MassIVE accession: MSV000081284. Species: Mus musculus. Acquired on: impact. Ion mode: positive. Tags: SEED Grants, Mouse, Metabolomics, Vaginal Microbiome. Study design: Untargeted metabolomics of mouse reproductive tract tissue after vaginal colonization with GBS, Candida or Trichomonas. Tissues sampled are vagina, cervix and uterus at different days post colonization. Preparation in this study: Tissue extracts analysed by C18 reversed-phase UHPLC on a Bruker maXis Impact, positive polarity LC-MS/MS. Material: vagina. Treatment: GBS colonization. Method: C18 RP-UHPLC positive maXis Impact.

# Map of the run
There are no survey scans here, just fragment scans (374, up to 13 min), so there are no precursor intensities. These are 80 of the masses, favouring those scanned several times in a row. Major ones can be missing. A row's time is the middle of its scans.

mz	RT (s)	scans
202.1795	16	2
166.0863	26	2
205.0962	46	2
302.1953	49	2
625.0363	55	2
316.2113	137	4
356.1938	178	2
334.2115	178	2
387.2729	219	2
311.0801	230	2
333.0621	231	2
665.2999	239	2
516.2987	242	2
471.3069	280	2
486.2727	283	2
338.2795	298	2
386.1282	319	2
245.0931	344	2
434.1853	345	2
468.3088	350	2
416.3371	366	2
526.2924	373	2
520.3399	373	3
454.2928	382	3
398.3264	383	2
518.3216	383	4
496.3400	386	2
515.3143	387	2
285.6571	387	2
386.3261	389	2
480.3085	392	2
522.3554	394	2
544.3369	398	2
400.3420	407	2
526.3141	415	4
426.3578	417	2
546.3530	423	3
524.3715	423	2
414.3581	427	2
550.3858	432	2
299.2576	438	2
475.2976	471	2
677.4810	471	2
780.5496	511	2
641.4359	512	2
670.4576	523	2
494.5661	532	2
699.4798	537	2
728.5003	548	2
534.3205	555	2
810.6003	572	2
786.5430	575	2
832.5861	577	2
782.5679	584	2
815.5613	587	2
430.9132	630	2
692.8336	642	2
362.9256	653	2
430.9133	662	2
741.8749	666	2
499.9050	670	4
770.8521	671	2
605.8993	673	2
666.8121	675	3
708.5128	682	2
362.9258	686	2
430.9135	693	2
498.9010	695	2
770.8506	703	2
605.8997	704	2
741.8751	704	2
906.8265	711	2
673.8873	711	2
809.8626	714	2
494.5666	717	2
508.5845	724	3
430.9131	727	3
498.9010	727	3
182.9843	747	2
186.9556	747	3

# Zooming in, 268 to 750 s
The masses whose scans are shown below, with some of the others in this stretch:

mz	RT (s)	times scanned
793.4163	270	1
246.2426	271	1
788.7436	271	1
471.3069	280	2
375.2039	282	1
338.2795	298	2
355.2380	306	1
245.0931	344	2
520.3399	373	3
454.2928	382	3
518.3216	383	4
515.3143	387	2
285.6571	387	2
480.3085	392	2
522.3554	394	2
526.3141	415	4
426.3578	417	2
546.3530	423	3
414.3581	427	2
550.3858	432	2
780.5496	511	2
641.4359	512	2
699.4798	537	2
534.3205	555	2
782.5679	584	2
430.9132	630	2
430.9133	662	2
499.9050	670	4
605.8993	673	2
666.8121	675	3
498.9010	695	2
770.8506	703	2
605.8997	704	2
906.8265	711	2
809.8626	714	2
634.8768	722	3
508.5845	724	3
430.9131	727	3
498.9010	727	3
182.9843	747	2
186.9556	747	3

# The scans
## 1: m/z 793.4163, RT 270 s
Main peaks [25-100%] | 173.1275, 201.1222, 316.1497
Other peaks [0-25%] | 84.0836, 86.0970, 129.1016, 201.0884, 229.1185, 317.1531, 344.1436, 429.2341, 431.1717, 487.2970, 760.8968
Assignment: Small ions: 86.0970 C5H12N+. Possible markers: 86.0970 (leucine or isoleucine immonium).

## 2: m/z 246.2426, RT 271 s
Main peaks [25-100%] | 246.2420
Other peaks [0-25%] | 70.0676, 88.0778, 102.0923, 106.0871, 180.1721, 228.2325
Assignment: Ion C14H32NO2+, likely [M+H]+ of C14H31NO2; structure open. This scan alone may not settle the call. (p = 0.86).
Candidates, with the chance of each:
2-[decyl(2-hydroxyethyl)amino]ethanol, CCCCCCCCCCN(CCO)CCO as [M+H]+: 0.39
Myristic acid, CCCCCCCCCCCCCC(=O)O as [M+NH4]+: 0.06
something else: 0.55
Peak assignments:
246.2420 C14H32NO2+ (precursor)
228.2325 C14H30NO+ loss of H2O
106.0871 C4H12NO2+
102.0923 C5H12NO+

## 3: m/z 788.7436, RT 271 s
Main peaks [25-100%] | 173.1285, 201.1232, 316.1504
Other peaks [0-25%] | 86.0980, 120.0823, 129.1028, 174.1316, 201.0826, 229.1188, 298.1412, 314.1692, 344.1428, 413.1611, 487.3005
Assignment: Small ions: 173.1285 C8H17N2O2+, 129.1028 C6H13N2O+.

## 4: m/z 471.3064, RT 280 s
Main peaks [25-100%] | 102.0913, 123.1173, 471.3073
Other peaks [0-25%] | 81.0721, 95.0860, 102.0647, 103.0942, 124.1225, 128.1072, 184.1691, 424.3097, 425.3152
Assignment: Ion C24H43N2O7+, likely [M+H]+ of C24H42N2O7; structure open. (p = 0.79).
Peak assignments:
471.3073 C24H43N2O7+ (precursor)
184.1691 C11H22NO+
128.1072 C7H14NO+
123.1173 C9H15+
102.0913 C5H12NO+

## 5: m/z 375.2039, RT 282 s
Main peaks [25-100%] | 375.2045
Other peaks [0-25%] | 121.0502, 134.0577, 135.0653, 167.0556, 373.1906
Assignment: Ion formula C22H28N2NaO2+; adduct and structure open. This ion alone may not settle the call.

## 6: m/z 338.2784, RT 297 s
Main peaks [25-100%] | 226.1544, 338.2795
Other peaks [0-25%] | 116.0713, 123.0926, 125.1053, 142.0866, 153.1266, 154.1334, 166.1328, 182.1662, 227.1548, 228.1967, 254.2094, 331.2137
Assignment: Tentative composition C19H36N3O2+. (p = 0.58).
Peak assignments:
338.2795 C19H36N3O2+ (precursor)
226.1544 C11H20N3O2+
166.1328 C9H16N3+
154.1334 C8H16N3+
153.1266 C10H17O+
142.0866 C7H12NO2+
116.0713 C5H10NO2+

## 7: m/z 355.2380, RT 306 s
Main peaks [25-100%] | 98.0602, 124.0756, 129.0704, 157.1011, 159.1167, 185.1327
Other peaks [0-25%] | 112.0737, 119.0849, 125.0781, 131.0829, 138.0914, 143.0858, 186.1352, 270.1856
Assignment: Tentative composition C22H31N2O2+. (p = 0.77).
Peak assignments:
270.1856 C18H24NO+ loss of C4H7NO
185.1327 C14H17+
159.1167 C12H15+
157.1011 C12H13+
143.0858 C11H11+
138.0914 C8H12NO+
129.0704 C10H9+
124.0756 C7H10NO+
119.0849 C9H11+
98.0602 C5H8NO+

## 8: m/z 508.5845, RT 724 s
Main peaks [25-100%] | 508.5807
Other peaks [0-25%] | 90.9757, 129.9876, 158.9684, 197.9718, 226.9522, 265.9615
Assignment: Reads as inorganic or metal-containing ion. (p = 0.80)

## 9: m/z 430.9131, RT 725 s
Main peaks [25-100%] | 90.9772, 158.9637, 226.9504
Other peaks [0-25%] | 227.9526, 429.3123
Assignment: Reads as salt cluster ion. (p = 0.84)

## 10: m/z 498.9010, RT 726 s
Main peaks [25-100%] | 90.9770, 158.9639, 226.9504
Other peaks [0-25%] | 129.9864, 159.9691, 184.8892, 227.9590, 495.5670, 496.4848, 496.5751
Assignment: Reads as salt cluster ion. (p = 0.96)

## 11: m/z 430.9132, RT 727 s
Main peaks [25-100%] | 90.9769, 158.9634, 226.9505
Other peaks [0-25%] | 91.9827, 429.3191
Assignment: Reads as salt cluster ion. (p = 0.84)

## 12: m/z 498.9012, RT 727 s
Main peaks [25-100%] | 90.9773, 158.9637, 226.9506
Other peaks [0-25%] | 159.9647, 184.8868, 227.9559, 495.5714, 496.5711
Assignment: Reads as salt cluster ion. (p = 0.96)

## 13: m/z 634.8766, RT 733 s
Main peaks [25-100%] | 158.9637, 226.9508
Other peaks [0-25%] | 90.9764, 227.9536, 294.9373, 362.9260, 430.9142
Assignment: Reads as salt cluster ion. (p = 0.80)

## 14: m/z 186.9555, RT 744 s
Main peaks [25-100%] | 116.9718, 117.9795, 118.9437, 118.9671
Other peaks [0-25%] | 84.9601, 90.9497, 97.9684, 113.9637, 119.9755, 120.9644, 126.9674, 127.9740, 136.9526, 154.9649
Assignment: Reads as inorganic or metal-containing ion. (p = 0.80)

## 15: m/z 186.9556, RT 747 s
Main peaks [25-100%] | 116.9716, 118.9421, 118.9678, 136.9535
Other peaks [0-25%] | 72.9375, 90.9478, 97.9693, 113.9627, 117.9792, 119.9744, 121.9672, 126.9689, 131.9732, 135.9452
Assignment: Reads as inorganic or metal-containing ion. (p = 0.80)

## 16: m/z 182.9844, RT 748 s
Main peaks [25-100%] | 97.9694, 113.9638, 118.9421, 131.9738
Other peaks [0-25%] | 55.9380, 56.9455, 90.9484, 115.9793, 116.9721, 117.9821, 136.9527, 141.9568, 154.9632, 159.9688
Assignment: Reads as inorganic or metal-containing ion. (p = 0.80)

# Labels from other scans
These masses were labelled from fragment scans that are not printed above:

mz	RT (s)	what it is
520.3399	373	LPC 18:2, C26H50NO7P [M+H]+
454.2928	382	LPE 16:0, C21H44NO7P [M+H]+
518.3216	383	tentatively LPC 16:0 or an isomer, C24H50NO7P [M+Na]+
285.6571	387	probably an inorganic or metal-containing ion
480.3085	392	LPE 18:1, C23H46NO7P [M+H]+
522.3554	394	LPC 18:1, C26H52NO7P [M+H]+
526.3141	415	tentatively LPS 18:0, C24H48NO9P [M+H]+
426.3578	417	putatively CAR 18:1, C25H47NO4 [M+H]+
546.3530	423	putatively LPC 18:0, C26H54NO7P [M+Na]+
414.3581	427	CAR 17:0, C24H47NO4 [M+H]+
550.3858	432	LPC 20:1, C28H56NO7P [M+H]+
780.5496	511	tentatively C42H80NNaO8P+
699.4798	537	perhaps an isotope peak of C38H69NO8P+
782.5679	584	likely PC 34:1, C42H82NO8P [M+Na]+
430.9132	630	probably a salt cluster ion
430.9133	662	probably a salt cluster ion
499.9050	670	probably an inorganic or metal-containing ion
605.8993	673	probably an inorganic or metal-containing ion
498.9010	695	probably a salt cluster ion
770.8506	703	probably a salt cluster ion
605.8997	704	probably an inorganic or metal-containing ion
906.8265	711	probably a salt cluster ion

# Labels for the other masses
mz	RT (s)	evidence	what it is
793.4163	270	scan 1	unlabelled
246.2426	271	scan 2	probably C14H31NO2 [M+H]+
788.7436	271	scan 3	unlabelled
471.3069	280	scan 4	probably C24H42N2O7 [M+H]+
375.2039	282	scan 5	probably C22H28N2NaO2+
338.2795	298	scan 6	tentatively C19H36N3O2+
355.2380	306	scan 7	tentatively C22H31N2O2+
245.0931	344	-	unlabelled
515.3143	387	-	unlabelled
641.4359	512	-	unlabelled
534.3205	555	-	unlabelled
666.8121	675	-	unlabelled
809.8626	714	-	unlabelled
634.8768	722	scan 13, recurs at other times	probably a salt cluster ion (perhaps background, or a peak's tail)
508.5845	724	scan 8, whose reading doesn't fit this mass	unlabelled
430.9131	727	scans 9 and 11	probably a salt cluster ion
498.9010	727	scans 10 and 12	probably a salt cluster ion
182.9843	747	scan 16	probably an inorganic or metal-containing ion
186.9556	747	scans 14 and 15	probably an inorganic or metal-containing ion